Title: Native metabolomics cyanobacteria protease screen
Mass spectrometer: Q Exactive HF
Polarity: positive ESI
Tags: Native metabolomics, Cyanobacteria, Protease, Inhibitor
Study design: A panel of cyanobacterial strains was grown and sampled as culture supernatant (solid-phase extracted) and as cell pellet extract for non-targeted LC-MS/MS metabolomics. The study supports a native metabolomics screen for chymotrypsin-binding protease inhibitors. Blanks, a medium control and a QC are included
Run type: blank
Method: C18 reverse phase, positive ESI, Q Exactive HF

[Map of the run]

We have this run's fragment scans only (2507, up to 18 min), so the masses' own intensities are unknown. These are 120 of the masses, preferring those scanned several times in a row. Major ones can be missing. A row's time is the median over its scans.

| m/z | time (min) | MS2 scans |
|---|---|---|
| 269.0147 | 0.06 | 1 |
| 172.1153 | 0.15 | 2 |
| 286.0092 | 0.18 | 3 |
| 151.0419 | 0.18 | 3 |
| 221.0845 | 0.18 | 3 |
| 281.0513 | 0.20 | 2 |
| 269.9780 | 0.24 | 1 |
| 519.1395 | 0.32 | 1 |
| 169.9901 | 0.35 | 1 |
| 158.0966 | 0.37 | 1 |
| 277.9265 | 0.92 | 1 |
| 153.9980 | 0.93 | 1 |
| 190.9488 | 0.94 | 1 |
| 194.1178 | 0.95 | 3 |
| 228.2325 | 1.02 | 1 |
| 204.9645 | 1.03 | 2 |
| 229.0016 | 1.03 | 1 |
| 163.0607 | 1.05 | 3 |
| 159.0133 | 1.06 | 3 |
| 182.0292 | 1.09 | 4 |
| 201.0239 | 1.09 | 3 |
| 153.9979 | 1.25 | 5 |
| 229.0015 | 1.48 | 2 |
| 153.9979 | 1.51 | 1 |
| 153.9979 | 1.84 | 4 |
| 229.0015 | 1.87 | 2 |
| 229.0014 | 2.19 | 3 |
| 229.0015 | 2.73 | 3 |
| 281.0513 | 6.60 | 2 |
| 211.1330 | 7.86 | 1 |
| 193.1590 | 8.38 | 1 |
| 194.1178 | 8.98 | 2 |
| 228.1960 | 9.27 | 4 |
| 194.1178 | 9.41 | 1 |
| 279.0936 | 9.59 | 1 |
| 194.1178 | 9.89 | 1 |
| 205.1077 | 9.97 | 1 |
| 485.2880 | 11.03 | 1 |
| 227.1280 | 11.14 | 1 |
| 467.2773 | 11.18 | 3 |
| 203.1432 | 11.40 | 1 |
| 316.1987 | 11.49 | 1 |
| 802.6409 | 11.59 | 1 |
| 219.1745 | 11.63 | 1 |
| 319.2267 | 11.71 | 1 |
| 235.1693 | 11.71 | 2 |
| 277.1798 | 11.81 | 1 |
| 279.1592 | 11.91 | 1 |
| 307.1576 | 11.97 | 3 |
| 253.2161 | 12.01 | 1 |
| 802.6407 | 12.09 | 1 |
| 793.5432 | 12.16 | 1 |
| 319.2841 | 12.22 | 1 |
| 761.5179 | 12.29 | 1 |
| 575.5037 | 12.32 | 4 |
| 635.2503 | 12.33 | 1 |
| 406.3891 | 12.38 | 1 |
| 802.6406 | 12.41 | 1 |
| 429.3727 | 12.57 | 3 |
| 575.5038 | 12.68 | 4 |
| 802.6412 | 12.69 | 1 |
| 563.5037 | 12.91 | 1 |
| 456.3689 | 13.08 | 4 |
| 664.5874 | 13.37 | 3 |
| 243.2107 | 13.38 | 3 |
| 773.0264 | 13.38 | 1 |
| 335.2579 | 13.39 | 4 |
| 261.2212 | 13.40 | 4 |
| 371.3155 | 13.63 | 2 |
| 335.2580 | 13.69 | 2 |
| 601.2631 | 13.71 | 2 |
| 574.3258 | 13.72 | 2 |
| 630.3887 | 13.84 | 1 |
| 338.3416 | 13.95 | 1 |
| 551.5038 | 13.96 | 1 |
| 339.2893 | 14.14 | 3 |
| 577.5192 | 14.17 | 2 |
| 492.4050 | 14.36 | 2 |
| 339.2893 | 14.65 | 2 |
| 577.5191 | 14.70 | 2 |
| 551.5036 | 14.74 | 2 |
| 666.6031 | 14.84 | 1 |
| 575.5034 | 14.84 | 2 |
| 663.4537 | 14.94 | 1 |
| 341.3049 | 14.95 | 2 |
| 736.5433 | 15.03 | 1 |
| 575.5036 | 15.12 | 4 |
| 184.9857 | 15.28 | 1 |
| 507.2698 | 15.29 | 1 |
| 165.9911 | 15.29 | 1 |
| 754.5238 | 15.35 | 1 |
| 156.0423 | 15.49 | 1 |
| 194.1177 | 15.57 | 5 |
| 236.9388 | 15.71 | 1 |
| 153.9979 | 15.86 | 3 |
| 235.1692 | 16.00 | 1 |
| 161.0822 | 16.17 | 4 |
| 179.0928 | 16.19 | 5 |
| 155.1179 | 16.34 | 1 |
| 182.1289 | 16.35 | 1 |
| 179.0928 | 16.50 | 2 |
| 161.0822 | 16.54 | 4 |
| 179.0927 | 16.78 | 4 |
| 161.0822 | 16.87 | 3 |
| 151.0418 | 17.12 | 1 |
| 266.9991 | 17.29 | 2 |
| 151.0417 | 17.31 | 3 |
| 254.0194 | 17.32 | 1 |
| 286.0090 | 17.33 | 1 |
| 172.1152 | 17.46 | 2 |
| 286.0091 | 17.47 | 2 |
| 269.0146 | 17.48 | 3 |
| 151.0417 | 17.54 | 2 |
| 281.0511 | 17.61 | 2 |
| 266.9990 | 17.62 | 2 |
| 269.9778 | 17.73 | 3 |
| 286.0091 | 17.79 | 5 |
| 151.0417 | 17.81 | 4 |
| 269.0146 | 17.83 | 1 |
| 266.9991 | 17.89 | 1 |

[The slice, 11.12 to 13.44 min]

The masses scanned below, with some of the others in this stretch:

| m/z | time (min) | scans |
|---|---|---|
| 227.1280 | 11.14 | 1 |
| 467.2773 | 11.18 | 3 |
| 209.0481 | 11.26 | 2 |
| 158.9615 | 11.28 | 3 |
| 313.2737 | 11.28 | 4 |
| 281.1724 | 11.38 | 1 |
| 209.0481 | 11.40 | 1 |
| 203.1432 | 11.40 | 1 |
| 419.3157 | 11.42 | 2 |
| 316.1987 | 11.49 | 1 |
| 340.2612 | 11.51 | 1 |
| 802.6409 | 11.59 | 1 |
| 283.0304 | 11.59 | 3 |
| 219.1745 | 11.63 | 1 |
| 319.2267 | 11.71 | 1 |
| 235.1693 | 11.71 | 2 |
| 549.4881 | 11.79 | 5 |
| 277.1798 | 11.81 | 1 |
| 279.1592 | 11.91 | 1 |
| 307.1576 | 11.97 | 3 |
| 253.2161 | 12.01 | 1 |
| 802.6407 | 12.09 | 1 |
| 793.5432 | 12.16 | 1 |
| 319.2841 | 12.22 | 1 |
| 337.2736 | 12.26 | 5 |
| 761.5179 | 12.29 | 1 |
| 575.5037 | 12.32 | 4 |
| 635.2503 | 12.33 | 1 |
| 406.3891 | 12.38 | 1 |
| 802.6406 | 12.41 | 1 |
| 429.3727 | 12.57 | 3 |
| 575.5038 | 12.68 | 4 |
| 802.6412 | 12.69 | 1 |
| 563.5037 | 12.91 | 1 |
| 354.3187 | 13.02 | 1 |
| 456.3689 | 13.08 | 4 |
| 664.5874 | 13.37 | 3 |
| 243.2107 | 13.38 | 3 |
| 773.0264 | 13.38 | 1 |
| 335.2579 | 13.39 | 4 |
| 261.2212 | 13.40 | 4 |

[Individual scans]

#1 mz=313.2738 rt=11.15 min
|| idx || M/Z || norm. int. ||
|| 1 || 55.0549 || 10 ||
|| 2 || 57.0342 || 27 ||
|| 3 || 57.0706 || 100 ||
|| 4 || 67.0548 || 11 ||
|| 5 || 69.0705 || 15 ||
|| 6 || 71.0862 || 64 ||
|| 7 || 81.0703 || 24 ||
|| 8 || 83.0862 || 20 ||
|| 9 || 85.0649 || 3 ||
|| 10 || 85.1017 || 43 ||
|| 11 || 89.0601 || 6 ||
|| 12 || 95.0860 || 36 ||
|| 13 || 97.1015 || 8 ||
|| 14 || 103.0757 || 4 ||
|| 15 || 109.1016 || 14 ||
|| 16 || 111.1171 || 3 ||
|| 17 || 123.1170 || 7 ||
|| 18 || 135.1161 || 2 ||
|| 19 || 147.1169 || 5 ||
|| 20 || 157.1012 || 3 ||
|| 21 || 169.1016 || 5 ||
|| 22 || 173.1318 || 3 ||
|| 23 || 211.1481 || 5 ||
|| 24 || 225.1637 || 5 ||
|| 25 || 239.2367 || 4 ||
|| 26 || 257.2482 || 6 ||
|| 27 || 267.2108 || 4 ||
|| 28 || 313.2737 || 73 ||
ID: Probably MG 16:0, C19H38O4, as [M+H-H2O]+.
Fragment ions: 313.2737 C19H37O3+ precursor | 257.2482 C16H33O2+ loss of C3H4O | 147.1169 C11H15+ | 123.1170 C9H15+ | 109.1016 C8H13+ | 97.1015 C7H13+ | 95.0860 C7H11+ | 85.1017 C6H13+ | 83.0862 C6H11+ | 81.0703 C6H9+ | 71.0862 C5H11+ | 69.0705 C5H9+ | 67.0548 C5H7+ | 57.0706 C4H9+ | 57.0342 C3H5O+ | 55.0549 C4H7+

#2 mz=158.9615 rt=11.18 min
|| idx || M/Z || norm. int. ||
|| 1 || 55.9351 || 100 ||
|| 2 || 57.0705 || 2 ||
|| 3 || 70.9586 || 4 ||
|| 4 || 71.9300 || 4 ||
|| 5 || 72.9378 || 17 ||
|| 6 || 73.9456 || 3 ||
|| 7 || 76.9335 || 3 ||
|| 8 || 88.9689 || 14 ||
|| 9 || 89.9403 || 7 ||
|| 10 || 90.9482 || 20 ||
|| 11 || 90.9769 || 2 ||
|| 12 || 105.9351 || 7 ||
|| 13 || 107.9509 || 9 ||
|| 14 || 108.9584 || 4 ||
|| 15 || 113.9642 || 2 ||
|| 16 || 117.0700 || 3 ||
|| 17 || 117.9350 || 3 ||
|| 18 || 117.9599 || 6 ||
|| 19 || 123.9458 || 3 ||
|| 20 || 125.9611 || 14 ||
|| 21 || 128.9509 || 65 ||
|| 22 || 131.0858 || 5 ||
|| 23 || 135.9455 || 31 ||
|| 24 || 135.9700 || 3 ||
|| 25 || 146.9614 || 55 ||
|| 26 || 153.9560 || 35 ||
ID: Reads as salt cluster ion.

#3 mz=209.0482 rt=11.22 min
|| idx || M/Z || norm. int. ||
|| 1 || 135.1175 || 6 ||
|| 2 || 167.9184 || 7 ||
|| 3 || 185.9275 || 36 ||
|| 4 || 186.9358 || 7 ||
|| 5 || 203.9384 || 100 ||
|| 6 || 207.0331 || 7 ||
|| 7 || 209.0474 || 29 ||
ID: Reads as inorganic or metal-containing ion.

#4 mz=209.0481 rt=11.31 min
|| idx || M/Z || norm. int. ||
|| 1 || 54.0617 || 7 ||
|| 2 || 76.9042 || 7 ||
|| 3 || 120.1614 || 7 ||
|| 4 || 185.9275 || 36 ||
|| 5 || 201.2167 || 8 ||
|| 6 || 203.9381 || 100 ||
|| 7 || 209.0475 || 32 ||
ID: Reads as inorganic or metal-containing ion. A better scan would help confirm this.

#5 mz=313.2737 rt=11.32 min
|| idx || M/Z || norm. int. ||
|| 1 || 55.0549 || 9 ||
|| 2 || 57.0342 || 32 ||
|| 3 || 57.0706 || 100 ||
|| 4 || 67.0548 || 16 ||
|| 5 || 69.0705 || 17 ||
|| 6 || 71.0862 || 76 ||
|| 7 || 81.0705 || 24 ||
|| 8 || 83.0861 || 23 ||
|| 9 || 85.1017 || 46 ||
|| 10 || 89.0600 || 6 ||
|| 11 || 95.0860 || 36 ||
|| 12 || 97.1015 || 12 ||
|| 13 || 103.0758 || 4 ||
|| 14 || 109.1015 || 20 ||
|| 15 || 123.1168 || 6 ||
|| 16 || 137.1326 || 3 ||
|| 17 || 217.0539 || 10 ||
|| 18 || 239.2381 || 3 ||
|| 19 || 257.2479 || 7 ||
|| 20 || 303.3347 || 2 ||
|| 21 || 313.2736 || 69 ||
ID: Probably MG 16:0, C19H38O4, as [M+H-H2O]+.
Fragment ions: 313.2736 C19H37O3+ precursor | 257.2479 C16H33O2+ loss of C3H4O | 123.1168 C9H15+ | 109.1015 C8H13+ | 97.1015 C7H13+ | 95.0860 C7H11+ | 85.1017 C6H13+ | 83.0861 C6H11+ | 81.0705 C6H9+ | 71.0862 C5H11+ | 69.0705 C5H9+ | 67.0548 C5H7+ | 57.0706 C4H9+ | 57.0342 C3H5O+ | 55.0549 C4H7+

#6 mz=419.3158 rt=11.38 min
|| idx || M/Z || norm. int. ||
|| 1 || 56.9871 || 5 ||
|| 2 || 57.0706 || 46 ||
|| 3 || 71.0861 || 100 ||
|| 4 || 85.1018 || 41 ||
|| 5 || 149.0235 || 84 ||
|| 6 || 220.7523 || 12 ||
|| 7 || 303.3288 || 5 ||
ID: By mass alone: 149.0235 C8H5O3+, 85.1018 C6H13+, 71.0861 C5H11+. Often a marker: 149.0235 (phthalate); isomers are possible. No formula scored well. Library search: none.

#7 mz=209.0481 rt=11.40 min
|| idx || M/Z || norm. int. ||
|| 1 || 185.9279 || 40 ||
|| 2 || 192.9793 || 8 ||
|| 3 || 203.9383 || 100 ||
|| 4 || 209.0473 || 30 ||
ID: Reads as inorganic or metal-containing ion.

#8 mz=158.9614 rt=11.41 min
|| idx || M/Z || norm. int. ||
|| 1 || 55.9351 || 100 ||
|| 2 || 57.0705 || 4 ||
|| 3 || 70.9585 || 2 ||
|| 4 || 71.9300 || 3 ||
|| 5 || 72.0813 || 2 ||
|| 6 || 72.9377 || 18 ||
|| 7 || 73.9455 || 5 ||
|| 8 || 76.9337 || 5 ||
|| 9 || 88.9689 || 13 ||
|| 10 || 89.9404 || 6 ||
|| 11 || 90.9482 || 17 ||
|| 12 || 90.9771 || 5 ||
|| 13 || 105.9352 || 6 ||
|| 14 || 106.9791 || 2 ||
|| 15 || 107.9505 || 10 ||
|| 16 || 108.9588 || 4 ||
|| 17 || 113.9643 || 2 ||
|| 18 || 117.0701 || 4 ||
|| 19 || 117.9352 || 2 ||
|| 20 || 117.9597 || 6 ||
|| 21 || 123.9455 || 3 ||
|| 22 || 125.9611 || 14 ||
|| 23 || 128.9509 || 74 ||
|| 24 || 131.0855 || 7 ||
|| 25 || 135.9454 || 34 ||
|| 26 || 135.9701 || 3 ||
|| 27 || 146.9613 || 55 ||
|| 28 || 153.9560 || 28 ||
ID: Reads as salt cluster ion.

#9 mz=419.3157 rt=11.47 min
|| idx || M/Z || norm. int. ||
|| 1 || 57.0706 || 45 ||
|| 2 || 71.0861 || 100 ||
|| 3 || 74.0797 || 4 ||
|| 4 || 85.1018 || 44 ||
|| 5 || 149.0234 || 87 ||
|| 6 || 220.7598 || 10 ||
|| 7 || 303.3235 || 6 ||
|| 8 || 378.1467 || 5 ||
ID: By mass alone: 149.0234 C8H5O3+, 85.1018 C6H13+, 71.0861 C5H11+. Often a marker: 149.0234 (phthalate); isomers are possible. No formula scored well. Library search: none.

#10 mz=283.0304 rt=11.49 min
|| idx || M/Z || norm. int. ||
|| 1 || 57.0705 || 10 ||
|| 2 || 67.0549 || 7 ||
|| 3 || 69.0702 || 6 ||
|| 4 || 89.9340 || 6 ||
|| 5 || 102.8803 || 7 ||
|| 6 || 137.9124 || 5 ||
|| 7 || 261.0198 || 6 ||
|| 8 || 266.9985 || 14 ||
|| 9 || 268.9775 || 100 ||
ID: Reads as inorganic or metal-containing ion. A better scan would help confirm this.

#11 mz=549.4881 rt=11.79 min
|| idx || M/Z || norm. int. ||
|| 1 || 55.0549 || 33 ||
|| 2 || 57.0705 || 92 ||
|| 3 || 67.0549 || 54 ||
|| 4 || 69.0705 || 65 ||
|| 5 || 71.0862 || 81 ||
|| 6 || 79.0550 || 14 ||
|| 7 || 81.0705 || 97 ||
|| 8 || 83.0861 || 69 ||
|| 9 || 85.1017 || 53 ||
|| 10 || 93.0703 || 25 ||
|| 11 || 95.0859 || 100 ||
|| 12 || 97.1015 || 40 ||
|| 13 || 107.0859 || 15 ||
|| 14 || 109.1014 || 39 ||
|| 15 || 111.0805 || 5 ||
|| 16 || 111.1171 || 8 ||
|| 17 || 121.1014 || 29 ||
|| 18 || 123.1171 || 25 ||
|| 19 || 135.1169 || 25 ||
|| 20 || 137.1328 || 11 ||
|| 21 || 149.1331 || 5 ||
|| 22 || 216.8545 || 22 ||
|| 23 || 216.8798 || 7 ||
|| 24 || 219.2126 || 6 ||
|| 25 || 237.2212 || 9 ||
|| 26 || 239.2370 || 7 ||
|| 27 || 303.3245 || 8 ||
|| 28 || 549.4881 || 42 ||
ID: Composition C35H65O4+; not identified further. Class: Glycerolipids.
Fragment ions: 549.4881 C35H65O4+ precursor | 239.2370 C16H31O+ | 237.2212 C16H29O+ | 149.1331 C11H17+ | 137.1328 C10H17+ | 135.1169 C10H15+ | 123.1171 C9H15+ | 121.1014 C9H13+ | 111.1171 C8H15+ | 111.0805 C7H11O+ | 109.1014 C8H13+ | 107.0859 C8H11+ | 97.1015 C7H13+ | 95.0859 C7H11+ | 93.0703 C7H9+ | 85.1017 C6H13+ | 83.0861 C6H11+ | 81.0705 C6H9+ | 79.0550 C6H7+ | 71.0862 C5H11+ | 69.0705 C5H9+ | 67.0549 C5H7+ | 57.0705 C4H9+ | 55.0549 C4H7+

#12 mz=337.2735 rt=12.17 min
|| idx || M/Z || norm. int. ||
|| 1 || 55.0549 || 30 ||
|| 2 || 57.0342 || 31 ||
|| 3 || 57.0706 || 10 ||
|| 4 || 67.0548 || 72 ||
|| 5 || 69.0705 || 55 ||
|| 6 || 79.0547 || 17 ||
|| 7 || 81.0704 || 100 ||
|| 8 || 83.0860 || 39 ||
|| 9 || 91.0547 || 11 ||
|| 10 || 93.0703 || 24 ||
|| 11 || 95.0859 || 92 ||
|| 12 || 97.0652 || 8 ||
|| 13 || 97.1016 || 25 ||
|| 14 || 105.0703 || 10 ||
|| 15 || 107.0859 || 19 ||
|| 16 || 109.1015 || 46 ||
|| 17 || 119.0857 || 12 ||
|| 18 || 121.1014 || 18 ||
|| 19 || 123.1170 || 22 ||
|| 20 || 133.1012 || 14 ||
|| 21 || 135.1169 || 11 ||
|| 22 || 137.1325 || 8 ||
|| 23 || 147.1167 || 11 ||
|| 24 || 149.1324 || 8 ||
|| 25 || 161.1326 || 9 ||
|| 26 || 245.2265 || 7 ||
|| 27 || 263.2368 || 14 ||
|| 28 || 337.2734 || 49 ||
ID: Composition C21H37O3+; not identified further.
Fragment ions: 337.2734 C21H37O3+ precursor | 263.2368 C18H31O+ loss of C3H6O2 | 245.2265 C18H29+ loss of C3H8O3 | 161.1326 C12H17+ | 149.1324 C11H17+ | 147.1167 C11H15+ | 137.1325 C10H17+ | 135.1169 C10H15+ | 133.1012 C10H13+ | 123.1170 C9H15+ | 121.1014 C9H13+ | 119.0857 C9H11+ | 109.1015 C8H13+ | 107.0859 C8H11+ | 105.0703 C8H9+ | 97.1016 C7H13+ | 97.0652 C6H9O+ | 95.0859 C7H11+ | 93.0703 C7H9+ | 91.0547 C7H7+ | 83.0860 C6H11+ | 81.0704 C6H9+ | 79.0547 C6H7+ | 69.0705 C5H9+ | 67.0548 C5H7+ | 57.0706 C4H9+ | 57.0342 C3H5O+ | 55.0549 C4H7+

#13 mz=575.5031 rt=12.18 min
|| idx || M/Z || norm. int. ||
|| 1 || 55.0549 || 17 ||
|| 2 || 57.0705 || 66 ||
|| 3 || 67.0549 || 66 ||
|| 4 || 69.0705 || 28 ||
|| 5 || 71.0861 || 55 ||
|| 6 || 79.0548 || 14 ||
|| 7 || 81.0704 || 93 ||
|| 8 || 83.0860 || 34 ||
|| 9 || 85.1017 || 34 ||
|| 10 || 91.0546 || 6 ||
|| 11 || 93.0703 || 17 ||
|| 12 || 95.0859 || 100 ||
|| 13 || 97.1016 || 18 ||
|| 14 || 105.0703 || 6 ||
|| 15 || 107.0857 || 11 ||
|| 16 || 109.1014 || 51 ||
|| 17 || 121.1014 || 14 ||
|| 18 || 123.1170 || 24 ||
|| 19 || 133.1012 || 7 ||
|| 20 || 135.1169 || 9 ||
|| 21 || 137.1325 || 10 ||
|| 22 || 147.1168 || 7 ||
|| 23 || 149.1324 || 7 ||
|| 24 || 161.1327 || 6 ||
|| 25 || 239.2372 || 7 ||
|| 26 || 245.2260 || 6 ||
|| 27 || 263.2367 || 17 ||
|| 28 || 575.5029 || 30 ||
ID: Composition C37H67O4+; not identified further.
Fragment ions: 575.5029 C37H67O4+ precursor | 239.2372 C16H31O+ | 161.1327 C12H17+ | 149.1324 C11H17+ | 147.1168 C11H15+ | 137.1325 C10H17+ | 135.1169 C10H15+ | 133.1012 C10H13+ | 123.1170 C9H15+ | 121.1014 C9H13+ | 109.1014 C8H13+ | 107.0857 C8H11+ | 105.0703 C8H9+ | 97.1016 C7H13+ | 95.0859 C7H11+ | 93.0703 C7H9+ | 91.0546 C7H7+ | 85.1017 C6H13+ | 83.0860 C6H11+ | 81.0704 C6H9+ | 79.0548 C6H7+ | 71.0861 C5H11+ | 69.0705 C5H9+ | 67.0549 C5H7+ | 57.0705 C4H9+ | 55.0549 C4H7+

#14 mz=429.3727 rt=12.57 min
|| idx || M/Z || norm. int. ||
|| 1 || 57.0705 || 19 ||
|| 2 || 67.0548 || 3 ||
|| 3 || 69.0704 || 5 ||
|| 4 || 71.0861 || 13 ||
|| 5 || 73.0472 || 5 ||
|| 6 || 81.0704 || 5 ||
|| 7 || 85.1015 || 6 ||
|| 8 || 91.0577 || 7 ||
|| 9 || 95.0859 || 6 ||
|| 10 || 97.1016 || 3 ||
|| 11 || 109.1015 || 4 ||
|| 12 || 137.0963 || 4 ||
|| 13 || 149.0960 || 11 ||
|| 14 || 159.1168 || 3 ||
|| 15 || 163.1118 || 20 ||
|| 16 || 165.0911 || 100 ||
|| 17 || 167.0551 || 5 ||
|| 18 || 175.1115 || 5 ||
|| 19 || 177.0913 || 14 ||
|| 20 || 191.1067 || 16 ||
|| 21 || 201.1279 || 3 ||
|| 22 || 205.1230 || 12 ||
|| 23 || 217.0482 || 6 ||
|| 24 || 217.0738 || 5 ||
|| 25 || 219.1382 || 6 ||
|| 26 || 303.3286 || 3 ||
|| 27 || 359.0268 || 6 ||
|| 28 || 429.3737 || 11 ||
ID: Composition C29H49O2+; not identified further. Class: Prenol lipids.
Fragment ions: 429.3737 C29H49O2+ precursor | 219.1382 C14H19O2+ | 205.1230 C13H17O2+ | 191.1067 C12H15O2+ | 177.0913 C11H13O2+ | 175.1115 C12H15O+ | 165.0911 C10H13O2+ | 163.1118 C11H15O+ | 149.0960 C10H13O+ | 109.1015 C8H13+ | 95.0859 C7H11+ | 85.1015 C6H13+ | 81.0704 C6H9+ | 71.0861 C5H11+ | 69.0704 C5H9+ | 57.0705 C4H9+
Possible structures (probability): Cc1c(C)c2c(c(C)c1O)C=CC(C)(CCCC(C)CCCC(C)CCCC(C)C)O2 as [M+H]+ (12%) | Tocopherylquinone, CC1=C(C)C(=O)C(CCC(C)(O)CCCC(C)CCCC(C)CCCC(C)C)=C(C)C1=O as [M+H-H2O]+ (9%) | Cc1c(C)c2c(c(C)c1O)CCC(C)(CCCC(C)CCCC(C)CCCC(C)(C)O)O2 as [M+H-H2O]+ (4%) | 13-hydroxy-alpha-tocopherol, Cc1c(C)c2c(c(C)c1O)CCC(C)(CCCC(C)CCCC(C)CCCC(C)CO)O2 as [M+H-H2O]+ (3%) | none of these (72%)

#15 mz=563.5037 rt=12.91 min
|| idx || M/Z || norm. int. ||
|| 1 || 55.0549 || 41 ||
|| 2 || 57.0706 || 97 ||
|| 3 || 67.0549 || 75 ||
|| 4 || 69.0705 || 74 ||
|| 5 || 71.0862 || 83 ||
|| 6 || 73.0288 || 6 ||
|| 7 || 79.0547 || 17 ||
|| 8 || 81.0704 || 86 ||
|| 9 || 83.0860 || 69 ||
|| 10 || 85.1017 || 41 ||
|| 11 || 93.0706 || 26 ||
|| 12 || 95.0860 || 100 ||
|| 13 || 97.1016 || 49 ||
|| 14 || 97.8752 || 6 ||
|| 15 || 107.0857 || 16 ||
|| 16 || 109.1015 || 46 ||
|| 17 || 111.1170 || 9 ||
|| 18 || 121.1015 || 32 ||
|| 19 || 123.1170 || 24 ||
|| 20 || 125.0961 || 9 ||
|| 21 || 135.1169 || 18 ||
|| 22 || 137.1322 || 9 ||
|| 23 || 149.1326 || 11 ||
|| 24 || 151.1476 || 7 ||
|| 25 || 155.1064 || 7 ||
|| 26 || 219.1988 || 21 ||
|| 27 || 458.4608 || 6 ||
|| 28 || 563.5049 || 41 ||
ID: Likely formula C36H68O5 ([M+H-H2O]+, ion C36H67O4+). Class: Glycerolipids.
Fragment ions: 563.5049 C36H67O4+ precursor | 155.1064 C9H15O2+ | 149.1326 C11H17+ | 137.1322 C10H17+ | 135.1169 C10H15+ | 125.0961 C8H13O+ | 123.1170 C9H15+ | 121.1015 C9H13+ | 111.1170 C8H15+ | 109.1015 C8H13+ | 107.0857 C8H11+ | 97.1016 C7H13+ | 95.0860 C7H11+ | 93.0706 C7H9+ | 85.1017 C6H13+ | 83.0860 C6H11+ | 81.0704 C6H9+ | 79.0547 C6H7+ | 73.0288 C3H5O2+ | 71.0862 C5H11+ | 69.0705 C5H9+ | 67.0549 C5H7+ | 57.0706 C4H9+ | 55.0549 C4H7+

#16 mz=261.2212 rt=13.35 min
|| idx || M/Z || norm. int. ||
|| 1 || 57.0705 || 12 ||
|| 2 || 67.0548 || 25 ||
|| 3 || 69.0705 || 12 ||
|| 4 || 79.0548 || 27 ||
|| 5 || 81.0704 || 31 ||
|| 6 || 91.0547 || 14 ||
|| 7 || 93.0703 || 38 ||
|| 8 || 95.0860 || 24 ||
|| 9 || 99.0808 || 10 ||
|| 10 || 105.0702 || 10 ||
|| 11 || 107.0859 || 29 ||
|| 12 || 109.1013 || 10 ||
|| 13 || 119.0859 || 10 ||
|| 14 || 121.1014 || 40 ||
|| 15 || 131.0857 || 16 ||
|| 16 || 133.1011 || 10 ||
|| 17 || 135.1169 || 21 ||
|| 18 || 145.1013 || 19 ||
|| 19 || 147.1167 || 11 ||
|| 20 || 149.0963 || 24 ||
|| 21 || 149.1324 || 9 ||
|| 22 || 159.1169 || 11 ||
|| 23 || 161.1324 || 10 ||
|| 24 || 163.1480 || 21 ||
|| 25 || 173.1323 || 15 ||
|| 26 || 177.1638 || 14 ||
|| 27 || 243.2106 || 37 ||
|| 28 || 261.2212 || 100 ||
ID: Composition C18H29O+; not identified further.
Fragment ions: 261.2212 C18H29O+ precursor | 243.2106 C18H27+ loss of H2O | 177.1638 C13H21+ loss of C5H8O | 173.1323 C13H17+ loss of C5H12O | 163.1480 C12H19+ loss of C6H10O | 161.1324 C12H17+ | 159.1169 C12H15+ | 149.1324 C11H17+ | 149.0963 C10H13O+ | 147.1167 C11H15+ | 145.1013 C11H13+ | 135.1169 C10H15+ | 133.1011 C10H13+ | 131.0857 C10H11+ | 121.1014 C9H13+ | 119.0859 C9H11+ | 109.1013 C8H13+ | 107.0859 C8H11+ | 105.0702 C8H9+ | 99.0808 C6H11O+ | 95.0860 C7H11+ | 93.0703 C7H9+ | 91.0547 C7H7+ | 81.0704 C6H9+ | 79.0548 C6H7+ | 69.0705 C5H9+ | 67.0548 C5H7+ | 57.0705 C4H9+

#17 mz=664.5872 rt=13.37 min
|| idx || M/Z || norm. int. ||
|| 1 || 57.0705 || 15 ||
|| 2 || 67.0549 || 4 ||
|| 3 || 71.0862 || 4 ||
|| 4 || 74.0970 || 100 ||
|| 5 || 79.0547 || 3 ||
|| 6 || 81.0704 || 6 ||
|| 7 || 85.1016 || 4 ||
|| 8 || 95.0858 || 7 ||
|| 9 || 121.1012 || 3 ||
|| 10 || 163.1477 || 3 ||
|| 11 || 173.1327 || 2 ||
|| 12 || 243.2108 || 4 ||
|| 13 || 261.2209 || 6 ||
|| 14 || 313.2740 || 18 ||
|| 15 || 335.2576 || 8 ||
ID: Composition C41H78NO5+; not identified further.
Fragment ions: 313.2740 C19H37O3+ | 95.0858 C7H11+ | 81.0704 C6H9+ | 71.0862 C5H11+ | 57.0705 C4H9+

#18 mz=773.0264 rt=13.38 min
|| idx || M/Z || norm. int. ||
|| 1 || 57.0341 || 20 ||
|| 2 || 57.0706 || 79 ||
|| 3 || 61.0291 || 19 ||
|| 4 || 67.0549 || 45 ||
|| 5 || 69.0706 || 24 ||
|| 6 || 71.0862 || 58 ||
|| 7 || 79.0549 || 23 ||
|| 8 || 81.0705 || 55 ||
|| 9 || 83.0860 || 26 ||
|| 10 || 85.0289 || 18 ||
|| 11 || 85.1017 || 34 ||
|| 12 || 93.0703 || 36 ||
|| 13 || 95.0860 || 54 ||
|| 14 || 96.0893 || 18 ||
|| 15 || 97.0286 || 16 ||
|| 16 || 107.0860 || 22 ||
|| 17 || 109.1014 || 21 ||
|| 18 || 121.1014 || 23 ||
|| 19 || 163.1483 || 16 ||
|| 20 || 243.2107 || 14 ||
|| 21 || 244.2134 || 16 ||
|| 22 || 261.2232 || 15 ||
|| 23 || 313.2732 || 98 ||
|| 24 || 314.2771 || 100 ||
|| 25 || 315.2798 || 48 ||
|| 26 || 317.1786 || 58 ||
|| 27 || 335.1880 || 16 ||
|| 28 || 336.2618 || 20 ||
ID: By mass alone: 163.1483 C12H19+, 121.1014 C9H13+, 109.1014 C8H13+, 107.0860 C8H11+, 97.0286 C5H5O2+, 95.0860 C7H11+, 93.0703 C7H9+, 85.1017 C6H13+, 85.0289 C4H5O2+, 83.0860 C6H11+, 81.0705 C6H9+, 79.0549 C6H7+, 71.0862 C5H11+, 69.0706 C5H9+, 67.0549 C5H7+, 61.0291 C2H5O2+, 57.0706 C4H9+, 57.0341 C3H5O+. No formula scored well. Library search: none.

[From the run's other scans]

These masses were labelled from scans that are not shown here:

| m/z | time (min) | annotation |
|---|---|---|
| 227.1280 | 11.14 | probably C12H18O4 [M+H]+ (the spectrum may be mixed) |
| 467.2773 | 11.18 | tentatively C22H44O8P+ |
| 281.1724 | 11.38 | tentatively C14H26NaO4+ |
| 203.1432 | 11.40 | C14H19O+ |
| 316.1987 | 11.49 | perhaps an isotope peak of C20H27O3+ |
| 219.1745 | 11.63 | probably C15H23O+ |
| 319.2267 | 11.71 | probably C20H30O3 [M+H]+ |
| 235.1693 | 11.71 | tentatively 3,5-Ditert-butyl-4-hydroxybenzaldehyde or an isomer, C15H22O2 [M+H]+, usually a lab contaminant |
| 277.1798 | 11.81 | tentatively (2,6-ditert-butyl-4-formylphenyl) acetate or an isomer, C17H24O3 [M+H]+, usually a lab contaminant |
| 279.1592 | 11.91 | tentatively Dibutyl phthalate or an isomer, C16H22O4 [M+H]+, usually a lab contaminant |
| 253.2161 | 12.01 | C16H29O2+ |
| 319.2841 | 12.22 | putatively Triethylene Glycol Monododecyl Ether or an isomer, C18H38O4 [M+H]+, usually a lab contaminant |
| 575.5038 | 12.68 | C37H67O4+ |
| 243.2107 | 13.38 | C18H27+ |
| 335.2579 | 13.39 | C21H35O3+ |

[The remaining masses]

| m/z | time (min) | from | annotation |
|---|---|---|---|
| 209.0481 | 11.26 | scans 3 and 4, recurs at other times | probably an inorganic or metal-containing ion (perhaps background, or a peak's tail) |
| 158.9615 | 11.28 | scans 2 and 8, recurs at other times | probably a salt cluster ion (perhaps background, or a peak's tail) |
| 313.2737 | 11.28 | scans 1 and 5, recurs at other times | likely MG 16:0, C19H38O4 [M+H-H2O]+ (perhaps background, or a peak's tail) |
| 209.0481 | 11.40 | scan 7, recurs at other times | probably an inorganic or metal-containing ion (perhaps background, or a peak's tail) |
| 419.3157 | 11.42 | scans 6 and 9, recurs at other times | unlabelled (perhaps background, or a peak's tail) |
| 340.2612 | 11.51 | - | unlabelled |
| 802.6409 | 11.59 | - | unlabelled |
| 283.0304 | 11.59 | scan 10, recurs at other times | probably an inorganic or metal-containing ion (perhaps background, or a peak's tail) |
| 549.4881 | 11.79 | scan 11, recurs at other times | C35H65O4+ (perhaps background, or a peak's tail) |
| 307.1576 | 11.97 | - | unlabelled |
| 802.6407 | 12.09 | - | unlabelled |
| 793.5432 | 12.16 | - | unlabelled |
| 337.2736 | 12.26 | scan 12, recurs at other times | C21H37O3+ (perhaps background, or a peak's tail) |
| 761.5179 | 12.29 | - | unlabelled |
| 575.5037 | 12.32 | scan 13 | C37H67O4+ |
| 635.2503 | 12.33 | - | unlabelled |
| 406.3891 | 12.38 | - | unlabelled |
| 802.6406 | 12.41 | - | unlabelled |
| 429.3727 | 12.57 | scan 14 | C29H49O2+ |
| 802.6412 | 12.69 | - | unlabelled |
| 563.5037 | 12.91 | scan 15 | probably C36H68O5 [M+H-H2O]+ |
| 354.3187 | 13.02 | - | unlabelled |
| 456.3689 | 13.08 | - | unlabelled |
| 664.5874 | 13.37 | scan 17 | C41H78NO5+ |
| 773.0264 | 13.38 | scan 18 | unlabelled |
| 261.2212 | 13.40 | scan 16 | C18H29O+ |